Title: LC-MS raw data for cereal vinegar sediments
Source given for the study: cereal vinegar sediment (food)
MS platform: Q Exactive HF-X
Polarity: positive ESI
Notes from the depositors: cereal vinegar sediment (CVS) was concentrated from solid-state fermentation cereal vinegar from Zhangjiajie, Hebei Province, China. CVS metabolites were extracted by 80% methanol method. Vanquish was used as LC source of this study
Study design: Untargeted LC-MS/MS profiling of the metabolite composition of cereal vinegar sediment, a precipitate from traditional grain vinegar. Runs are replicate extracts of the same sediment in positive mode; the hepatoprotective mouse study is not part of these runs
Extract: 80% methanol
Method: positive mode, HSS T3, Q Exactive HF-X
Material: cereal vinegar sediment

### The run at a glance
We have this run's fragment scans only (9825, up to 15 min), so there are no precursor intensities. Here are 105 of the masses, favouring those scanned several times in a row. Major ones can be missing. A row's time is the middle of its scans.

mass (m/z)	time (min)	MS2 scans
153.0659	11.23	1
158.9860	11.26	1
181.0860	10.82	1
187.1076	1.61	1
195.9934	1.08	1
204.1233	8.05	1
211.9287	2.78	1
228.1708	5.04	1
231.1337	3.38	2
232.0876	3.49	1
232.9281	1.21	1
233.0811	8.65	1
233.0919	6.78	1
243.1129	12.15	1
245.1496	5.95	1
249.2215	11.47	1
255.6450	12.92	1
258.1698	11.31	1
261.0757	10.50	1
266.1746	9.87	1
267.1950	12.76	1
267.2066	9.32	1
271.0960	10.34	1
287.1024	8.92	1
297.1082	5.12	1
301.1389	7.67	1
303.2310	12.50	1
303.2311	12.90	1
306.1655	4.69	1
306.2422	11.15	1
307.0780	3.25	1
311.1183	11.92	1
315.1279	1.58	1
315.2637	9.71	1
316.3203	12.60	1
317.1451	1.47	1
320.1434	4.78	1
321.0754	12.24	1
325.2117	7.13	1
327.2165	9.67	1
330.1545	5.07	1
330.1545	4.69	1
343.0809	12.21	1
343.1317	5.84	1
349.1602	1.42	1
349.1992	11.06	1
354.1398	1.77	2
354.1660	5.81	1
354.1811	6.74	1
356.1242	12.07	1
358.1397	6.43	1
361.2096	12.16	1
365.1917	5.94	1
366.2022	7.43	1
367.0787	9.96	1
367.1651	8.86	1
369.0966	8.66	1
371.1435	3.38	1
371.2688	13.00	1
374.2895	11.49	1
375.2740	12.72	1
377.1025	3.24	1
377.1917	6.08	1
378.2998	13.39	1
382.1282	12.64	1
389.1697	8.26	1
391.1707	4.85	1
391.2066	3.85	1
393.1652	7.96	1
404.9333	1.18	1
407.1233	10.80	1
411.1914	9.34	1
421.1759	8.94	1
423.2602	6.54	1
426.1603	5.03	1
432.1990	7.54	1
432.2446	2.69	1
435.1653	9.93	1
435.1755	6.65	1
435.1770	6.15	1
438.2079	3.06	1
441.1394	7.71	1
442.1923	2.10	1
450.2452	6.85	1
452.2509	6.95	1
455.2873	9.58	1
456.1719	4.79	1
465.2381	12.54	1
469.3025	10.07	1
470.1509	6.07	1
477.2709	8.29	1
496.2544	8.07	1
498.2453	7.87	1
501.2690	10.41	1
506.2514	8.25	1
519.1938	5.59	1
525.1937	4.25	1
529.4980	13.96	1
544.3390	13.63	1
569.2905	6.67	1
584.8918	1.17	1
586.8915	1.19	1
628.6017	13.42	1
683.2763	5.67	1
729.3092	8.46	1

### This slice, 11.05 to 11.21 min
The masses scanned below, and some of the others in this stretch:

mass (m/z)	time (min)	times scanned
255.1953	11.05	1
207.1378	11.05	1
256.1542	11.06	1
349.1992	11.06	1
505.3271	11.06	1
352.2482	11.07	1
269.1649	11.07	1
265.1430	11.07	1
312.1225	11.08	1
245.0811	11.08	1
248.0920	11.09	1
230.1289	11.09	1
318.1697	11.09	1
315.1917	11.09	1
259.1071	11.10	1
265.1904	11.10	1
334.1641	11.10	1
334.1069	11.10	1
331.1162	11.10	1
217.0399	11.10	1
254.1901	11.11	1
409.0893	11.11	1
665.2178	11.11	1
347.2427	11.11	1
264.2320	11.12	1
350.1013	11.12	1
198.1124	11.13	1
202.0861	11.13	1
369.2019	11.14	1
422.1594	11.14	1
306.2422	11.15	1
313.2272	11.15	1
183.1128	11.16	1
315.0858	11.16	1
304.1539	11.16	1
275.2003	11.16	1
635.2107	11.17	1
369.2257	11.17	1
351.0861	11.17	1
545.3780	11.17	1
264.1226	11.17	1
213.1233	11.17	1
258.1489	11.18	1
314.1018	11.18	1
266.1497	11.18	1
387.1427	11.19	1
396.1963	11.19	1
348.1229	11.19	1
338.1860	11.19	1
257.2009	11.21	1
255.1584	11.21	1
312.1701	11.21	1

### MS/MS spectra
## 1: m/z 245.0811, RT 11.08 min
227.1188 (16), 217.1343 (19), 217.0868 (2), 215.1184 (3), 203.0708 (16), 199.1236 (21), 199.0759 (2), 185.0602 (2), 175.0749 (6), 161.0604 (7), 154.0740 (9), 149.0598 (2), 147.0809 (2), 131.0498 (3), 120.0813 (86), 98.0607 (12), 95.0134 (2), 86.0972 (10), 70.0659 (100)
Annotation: Mass differences fit C2H2O to 203.0708. By mass alone: 98.0607 C5H8NO+, 86.0972 C5H12N+, 70.0659 C4H8N+.

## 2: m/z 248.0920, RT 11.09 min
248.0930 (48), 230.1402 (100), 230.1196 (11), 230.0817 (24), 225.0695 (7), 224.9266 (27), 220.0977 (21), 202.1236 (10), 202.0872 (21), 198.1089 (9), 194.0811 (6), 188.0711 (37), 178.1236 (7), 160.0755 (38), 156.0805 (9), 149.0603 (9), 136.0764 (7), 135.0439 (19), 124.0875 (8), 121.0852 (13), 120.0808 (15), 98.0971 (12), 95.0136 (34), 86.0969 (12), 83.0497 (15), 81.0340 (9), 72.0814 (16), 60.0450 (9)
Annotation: Best ion formula, uncertain: C13H14NO4+. (p = 0.80).
Peak formulas, by exact mass:
- m/z 60.0450 C2H6NO+
- m/z 81.0340 C5H5O+
- m/z 83.0497 C5H7O+
- m/z 95.0136 C5H3O2+
- m/z 120.0808 C8H10N+
- m/z 135.0439 C8H7O2+
- m/z 136.0764 C8H10NO+
- m/z 149.0603 C9H9O2+ (C4H5NO2 lost)
- m/z 160.0755 C10H10NO+ (C3H4O3 lost)
- m/z 188.0711 C11H10NO2+ (C2H4O2 lost)
- m/z 194.0811 C10H12NO3+ (C3H2O lost)
- m/z 202.0872 C12H12NO2+ (CH2O2 lost)
- m/z 220.0977 C12H14NO3+ (CO lost)
- m/z 230.0817 C13H12NO3+ (H2O lost)
- m/z 248.0930 C13H14NO4+ precursor

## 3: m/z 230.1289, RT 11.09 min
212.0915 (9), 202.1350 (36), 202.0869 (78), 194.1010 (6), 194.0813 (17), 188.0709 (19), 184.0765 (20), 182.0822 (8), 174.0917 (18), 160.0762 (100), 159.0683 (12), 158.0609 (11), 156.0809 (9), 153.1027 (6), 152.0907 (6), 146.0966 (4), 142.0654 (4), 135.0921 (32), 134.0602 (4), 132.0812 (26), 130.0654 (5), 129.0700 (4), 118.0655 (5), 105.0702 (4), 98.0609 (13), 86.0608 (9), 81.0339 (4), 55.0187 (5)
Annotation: Mass differences fit CO to 202.1350. By mass alone: 156.0809 C11H10N+, 153.1027 C8H13N2O+, 135.0921 C8H11N2+, 132.0812 C9H10N+, 130.0654 C9H8N+, 118.0655 C8H8N+, 98.0609 C5H8NO+, 86.0608 C4H8NO+, 55.0187 C3H3O+.

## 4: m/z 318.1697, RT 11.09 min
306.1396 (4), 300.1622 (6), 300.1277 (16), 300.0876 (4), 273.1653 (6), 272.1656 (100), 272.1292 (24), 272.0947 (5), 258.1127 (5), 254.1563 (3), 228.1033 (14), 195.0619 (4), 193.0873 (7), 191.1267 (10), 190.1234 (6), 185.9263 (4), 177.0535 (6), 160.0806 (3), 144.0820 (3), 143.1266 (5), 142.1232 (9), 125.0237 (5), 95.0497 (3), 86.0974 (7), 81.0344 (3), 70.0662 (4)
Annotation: Composition C18H24NO4+; not identified further. (p = 0.99).
Peak formulas, by exact mass:
- m/z 86.0974 C5H12N+
- m/z 125.0237 C6H5O3+
- m/z 142.1232 C8H16NO+
- m/z 190.1234 C12H16NO+
- m/z 193.0873 C11H13O3+
- m/z 228.1033 C14H14NO2+ (C4H10O2 lost)
- m/z 258.1127 C15H16NO3+ (C3H8O lost)
- m/z 272.1292 C16H18NO3+ (C2H6O lost)
- m/z 272.1656 C17H22NO2+ (CH2O2 lost)

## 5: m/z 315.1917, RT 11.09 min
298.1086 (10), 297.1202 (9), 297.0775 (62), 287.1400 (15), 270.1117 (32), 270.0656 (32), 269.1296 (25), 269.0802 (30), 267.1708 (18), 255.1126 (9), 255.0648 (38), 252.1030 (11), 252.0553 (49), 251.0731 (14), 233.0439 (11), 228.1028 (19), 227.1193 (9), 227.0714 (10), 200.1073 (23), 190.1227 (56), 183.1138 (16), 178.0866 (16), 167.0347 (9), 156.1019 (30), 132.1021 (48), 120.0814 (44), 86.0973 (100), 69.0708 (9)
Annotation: Best ion formula, uncertain: C15H27N2O5+.

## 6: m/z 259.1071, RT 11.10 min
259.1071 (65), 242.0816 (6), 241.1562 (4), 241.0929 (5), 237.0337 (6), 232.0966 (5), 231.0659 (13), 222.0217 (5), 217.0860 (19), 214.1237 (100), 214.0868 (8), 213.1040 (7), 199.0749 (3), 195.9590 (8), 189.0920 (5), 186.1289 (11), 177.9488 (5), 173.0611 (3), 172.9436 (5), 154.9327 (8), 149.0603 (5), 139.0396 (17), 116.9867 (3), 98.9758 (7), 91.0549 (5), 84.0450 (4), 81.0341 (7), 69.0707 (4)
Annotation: By mass alone: 139.0396 C7H7O3+, 91.0549 C7H7+, 81.0341 C5H5O+.

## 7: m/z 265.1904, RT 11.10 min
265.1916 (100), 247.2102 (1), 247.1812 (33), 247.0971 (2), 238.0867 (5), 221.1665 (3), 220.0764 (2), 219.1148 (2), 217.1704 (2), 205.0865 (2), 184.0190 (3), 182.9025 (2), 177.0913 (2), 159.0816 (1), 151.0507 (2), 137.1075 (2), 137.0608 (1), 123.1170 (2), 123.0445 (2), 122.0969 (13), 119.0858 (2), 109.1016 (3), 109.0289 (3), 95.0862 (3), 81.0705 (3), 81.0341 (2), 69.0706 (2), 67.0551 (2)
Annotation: Best ion formula, uncertain: C15H25N2O2+. (p = 0.76).
Peak formulas, by exact mass:
- m/z 67.0551 C5H7+
- m/z 69.0706 C5H9+
- m/z 81.0341 C5H5O+
- m/z 81.0705 C6H9+
- m/z 95.0862 C7H11+
- m/z 109.0289 C6H5O2+
- m/z 109.1016 C8H13+
- m/z 119.0858 C9H11+
- m/z 122.0969 C8H12N+
- m/z 123.0445 C7H7O2+
- m/z 123.1170 C9H15+
- m/z 137.0608 C8H9O2+
- m/z 137.1075 C8H13N2+
- m/z 151.0507 C7H7N2O2+
- m/z 177.0913 C11H13O2+ (C4H12N2 lost)
- m/z 217.1704 C14H21N2+ (CH4O2 lost)
- m/z 221.1665 C13H21N2O+ (C2H4O lost)
- m/z 247.1812 C15H23N2O+ (H2O lost)
- m/z 265.1916 C15H25N2O2+ precursor

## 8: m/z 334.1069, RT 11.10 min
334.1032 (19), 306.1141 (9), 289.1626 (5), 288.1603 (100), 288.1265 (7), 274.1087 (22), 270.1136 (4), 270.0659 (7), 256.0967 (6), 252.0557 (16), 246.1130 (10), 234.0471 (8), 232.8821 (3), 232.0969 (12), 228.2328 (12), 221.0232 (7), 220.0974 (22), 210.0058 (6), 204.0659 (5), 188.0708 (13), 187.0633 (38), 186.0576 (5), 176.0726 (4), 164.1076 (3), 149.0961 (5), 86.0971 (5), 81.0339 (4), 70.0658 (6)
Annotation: By mass alone: 86.0971 C5H12N+, 70.0658 C4H8N+.

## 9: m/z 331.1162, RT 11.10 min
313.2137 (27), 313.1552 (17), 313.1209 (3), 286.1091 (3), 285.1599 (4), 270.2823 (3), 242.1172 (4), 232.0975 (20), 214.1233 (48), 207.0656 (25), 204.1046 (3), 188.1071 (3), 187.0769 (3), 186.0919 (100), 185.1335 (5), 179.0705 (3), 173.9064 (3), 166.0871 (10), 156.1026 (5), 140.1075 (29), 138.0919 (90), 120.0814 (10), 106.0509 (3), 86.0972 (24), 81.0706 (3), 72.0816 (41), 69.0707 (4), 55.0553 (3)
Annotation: By mass alone: 140.1075 C8H14NO+, 138.0919 C8H12NO+, 120.0814 C8H10N+, 86.0972 C5H12N+, 72.0816 C4H10N+.

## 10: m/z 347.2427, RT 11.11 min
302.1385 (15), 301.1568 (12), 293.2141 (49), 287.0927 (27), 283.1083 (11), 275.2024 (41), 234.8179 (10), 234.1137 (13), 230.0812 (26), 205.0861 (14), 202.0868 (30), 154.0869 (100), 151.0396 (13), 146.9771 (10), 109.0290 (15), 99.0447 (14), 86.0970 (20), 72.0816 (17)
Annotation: By mass alone: 154.0869 C8H12NO2+, 109.0290 C6H5O2+, 99.0447 C5H7O2+, 86.0970 C5H12N+, 72.0816 C4H10N+.

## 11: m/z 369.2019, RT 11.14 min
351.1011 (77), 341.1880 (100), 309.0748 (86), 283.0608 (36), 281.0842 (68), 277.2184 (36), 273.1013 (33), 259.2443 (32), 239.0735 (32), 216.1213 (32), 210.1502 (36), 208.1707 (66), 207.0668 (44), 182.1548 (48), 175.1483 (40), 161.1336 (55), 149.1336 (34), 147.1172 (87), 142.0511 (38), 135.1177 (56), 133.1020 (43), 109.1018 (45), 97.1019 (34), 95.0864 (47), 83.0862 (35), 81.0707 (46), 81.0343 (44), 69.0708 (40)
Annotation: By mass alone: 161.1336 C12H17+, 149.1336 C11H17+, 147.1172 C11H15+, 142.0511 C6H8NO3+, 135.1177 C10H15+, 133.1020 C10H13+, 109.1018 C8H13+, 97.1019 C7H13+, 95.0864 C7H11+, 83.0862 C6H11+, 81.0707 C6H9+, 81.0343 C5H5O+, 69.0708 C5H9+.

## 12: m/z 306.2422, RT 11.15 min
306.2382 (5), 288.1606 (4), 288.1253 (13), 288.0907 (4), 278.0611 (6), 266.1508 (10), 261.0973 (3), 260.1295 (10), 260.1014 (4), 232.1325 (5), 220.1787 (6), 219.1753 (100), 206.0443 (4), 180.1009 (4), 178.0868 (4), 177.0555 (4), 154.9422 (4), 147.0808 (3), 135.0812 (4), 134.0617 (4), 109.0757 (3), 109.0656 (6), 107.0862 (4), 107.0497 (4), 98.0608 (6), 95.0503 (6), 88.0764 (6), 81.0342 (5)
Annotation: Composition C19H32NO2+; not identified further. (p = 0.95). Class: Benzene and substituted derivatives.
Peak formulas, by exact mass:
- m/z 81.0342 C5H5O+
- m/z 88.0764 C4H10NO+
- m/z 95.0503 C6H7O+
- m/z 98.0608 C5H8NO+
- m/z 109.0656 C7H9O+
- m/z 178.0868 C10H12NO2+
- m/z 219.1753 C15H23O+ (C4H9NO lost)

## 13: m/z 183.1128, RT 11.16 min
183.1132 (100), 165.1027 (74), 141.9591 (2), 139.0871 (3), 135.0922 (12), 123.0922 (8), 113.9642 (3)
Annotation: Composition C9H15N2O2+; not identified further. (p = 0.99).
Peak formulas, by exact mass:
- m/z 123.0922 C7H11N2+ (C2H4O2 lost)
- m/z 135.0922 C8H11N2+ (CH4O2 lost)
- m/z 139.0871 C7H11N2O+ (C2H4O lost)
- m/z 165.1027 C9H13N2O+ (H2O lost)
- m/z 183.1132 C9H15N2O2+ precursor

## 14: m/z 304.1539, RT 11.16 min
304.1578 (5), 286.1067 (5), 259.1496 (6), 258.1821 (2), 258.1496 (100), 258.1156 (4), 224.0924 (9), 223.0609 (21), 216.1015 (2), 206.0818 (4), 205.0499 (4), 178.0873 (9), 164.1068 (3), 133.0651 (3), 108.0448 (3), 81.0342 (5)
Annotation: Best ion formula, uncertain: C17H22NO4+. (p = 0.63).
Peak formulas, by exact mass:
- m/z 81.0342 C5H5O+
- m/z 178.0873 C10H12NO2+
- m/z 206.0818 C11H12NO3+ (C6H10O lost)
- m/z 224.0924 C11H14NO4+ (C6H8 lost)
- m/z 258.1496 C16H20NO2+ (CH2O2 lost)
- m/z 304.1578 C17H22NO4+ precursor

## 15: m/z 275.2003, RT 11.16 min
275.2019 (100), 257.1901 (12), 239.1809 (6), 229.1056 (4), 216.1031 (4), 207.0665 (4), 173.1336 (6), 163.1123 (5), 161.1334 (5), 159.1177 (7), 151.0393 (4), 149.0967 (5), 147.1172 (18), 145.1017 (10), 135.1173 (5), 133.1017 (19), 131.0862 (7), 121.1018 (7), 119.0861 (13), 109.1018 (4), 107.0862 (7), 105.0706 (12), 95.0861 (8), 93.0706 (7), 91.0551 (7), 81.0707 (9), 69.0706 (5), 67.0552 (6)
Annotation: Composition C18H27O2+; not identified further. (p = 1.00). Class: Fatty Acyls.
Peak formulas, by exact mass:
- m/z 67.0552 C5H7+
- m/z 69.0706 C5H9+
- m/z 81.0707 C6H9+
- m/z 91.0551 C7H7+
- m/z 93.0706 C7H9+
- m/z 95.0861 C7H11+
- m/z 105.0706 C8H9+
- m/z 107.0862 C8H11+
- m/z 109.1018 C8H13+
- m/z 119.0861 C9H11+
- m/z 121.1018 C9H13+
- m/z 131.0862 C10H11+
- m/z 133.1017 C10H13+
- m/z 135.1173 C10H15+
- m/z 145.1017 C11H13+
- m/z 147.1172 C11H15+
- m/z 149.0967 C10H13O+
- m/z 159.1177 C12H15+
- m/z 161.1334 C12H17+
- m/z 163.1123 C11H15O+
- m/z 173.1336 C13H17+
- m/z 239.1809 C18H23+ (2 H2O lost)
- m/z 275.2019 C18H27O2+ precursor

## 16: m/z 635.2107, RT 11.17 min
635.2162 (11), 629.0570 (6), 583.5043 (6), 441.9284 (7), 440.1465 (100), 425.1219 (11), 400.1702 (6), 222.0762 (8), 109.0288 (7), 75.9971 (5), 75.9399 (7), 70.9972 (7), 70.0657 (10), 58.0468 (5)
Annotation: By mass alone: 109.0288 C6H5O2+, 70.0657 C4H8N+.

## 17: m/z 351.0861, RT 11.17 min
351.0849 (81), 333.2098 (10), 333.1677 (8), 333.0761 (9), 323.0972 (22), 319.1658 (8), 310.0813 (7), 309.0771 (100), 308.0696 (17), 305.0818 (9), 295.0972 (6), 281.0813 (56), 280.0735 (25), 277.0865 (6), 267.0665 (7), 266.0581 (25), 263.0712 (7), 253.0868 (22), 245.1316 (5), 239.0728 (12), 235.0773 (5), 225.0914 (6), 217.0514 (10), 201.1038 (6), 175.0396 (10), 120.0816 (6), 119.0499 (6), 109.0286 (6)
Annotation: Composition C20H15O6+; not identified further. (p = 1.00).
Peak formulas, by exact mass:
- m/z 109.0286 C6H5O2+
- m/z 119.0499 C8H7O+
- m/z 175.0396 C10H7O3+
- m/z 217.0514 C12H9O4+
- m/z 235.0773 C16H11O2+
- m/z 253.0868 C16H13O3+ (C4H2O3 lost)
- m/z 263.0712 C17H11O3+ (C3H4O3 lost)
- m/z 266.0581 C16H10O4+•
- m/z 267.0665 C16H11O4+ (C4H4O2 lost)
- m/z 277.0865 C18H13O3+ (C2H2O3 lost)
- m/z 280.0735 C17H12O4+•
- m/z 281.0813 C17H13O4+ (C3H2O2 lost)
- m/z 295.0972 C18H15O4+ (C2O2 lost)
- m/z 305.0818 C19H13O4+ (CH2O2 lost)
- m/z 308.0696 C18H12O5+•
- m/z 309.0771 C18H13O5+ (C2H2O lost)
- m/z 333.0761 C20H13O5+ (H2O lost)
- m/z 351.0849 C20H15O6+ precursor

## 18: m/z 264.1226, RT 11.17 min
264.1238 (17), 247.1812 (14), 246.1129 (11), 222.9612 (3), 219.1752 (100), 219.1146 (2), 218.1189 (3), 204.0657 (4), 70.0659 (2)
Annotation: Best ion formula, uncertain: C14H18NO4+. The call may need more than this one scan. Much of the strong signal is not assigned to this ion.

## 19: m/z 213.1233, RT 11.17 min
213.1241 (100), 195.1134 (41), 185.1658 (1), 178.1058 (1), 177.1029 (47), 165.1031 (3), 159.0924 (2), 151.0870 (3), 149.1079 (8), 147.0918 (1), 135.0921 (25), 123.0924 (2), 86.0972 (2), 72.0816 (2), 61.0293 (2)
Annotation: Composition C10H17N2O3+; not identified further. (p = 1.00). Class: Diazines.
Peak formulas, by exact mass:
- m/z 61.0293 C2H5O2+
- m/z 72.0816 C4H10N+
- m/z 135.0921 C8H11N2+ (C2H6O3 lost)
- m/z 149.1079 C9H13N2+ (CH2O2 + H2O lost)
- m/z 151.0870 C8H11N2O+ (C2H6O2 lost)
- m/z 165.1031 C9H13N2O+ (CH4O2 lost)
- m/z 177.1029 C10H13N2O+ (2 H2O lost)
- m/z 195.1134 C10H15N2O2+ (H2O lost)
- m/z 213.1241 C10H17N2O3+ precursor

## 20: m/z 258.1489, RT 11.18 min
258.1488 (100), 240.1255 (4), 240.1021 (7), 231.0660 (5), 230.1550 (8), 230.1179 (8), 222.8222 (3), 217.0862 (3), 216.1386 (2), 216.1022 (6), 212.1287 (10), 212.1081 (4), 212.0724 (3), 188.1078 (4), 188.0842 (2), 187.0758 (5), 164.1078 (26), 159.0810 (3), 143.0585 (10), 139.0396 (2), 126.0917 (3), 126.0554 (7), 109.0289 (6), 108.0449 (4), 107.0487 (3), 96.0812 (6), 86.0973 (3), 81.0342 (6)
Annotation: Best ion formula, uncertain: C16H20NO2+. (p = 0.89).
Peak formulas, by exact mass:
- m/z 81.0342 C5H5O+
- m/z 86.0973 C5H12N+
- m/z 96.0812 C6H10N+
- m/z 107.0487 C7H7O+
- m/z 108.0449 C6H6NO+
- m/z 109.0289 C6H5O2+
- m/z 126.0554 C6H8NO2+
- m/z 126.0917 C7H12NO+
- m/z 159.0810 C11H11O+ (C5H9NO lost)
- m/z 164.1078 C10H14NO+ (C6H6O lost)
- m/z 187.0758 C12H11O2+ (C4H9N lost)
- m/z 188.1078 C12H14NO+ (C4H6O lost)
- m/z 212.1081 C14H14NO+ (C2H6O lost)
- m/z 216.1022 C13H14NO2+ (C3H6 lost)
- m/z 216.1386 C14H18NO+ (C2H2O lost)
- m/z 230.1179 C14H16NO2+ (C2H4 lost)
- m/z 230.1550 C15H20NO+ (CO lost)
- m/z 258.1488 C16H20NO2+ precursor

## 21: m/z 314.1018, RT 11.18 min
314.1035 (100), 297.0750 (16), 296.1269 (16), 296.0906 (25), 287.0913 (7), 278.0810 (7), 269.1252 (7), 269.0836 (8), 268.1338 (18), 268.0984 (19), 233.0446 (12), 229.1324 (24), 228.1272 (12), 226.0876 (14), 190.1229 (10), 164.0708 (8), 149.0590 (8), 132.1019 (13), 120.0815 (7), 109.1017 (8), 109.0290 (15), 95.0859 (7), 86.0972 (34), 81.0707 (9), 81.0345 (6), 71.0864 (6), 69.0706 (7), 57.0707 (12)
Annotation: Best ion formula, uncertain: C17H16NO5+.

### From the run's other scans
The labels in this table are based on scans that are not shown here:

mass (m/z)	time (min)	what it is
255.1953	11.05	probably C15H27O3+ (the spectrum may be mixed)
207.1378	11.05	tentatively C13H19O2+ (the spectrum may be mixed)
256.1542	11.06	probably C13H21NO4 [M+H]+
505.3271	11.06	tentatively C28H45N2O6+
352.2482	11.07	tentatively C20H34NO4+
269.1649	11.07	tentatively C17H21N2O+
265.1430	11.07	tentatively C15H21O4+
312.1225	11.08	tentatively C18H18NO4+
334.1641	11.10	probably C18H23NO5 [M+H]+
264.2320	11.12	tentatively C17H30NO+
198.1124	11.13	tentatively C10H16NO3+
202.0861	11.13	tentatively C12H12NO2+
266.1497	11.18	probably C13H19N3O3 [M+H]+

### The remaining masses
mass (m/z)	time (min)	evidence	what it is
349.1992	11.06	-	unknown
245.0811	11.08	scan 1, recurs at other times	unknown (perhaps background, or a peak's tail)
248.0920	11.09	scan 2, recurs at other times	tentatively C13H14NO4+ (perhaps background, or a peak's tail)
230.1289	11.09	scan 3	unknown
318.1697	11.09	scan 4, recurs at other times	C18H24NO4+ (perhaps background, or a peak's tail)
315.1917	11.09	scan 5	tentatively C15H27N2O5+
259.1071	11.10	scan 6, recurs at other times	unknown (perhaps background, or a peak's tail)
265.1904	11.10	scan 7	tentatively C15H25N2O2+
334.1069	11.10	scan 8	unknown
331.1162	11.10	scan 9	unknown
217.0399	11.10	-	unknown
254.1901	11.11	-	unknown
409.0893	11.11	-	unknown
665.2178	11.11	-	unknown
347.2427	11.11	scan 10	unknown
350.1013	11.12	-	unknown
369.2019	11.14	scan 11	unknown
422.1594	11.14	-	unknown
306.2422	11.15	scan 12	C19H32NO2+
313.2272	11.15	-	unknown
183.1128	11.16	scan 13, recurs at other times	C9H15N2O2+ (perhaps background, or a peak's tail)
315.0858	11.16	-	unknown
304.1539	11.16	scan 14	tentatively C17H22NO4+
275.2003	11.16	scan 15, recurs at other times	C18H27O2+ (perhaps background, or a peak's tail)
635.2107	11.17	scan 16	unknown
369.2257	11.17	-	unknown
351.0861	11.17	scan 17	C20H15O6+
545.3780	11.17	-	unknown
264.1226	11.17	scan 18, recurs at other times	tentatively C14H18NO4+ (the spectrum may be mixed) (perhaps background, or a peak's tail)
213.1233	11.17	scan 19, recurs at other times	C10H17N2O3+ (perhaps background, or a peak's tail)
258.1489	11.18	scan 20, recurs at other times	tentatively C16H20NO2+ (perhaps background, or a peak's tail)
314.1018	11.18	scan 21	tentatively C17H16NO5+
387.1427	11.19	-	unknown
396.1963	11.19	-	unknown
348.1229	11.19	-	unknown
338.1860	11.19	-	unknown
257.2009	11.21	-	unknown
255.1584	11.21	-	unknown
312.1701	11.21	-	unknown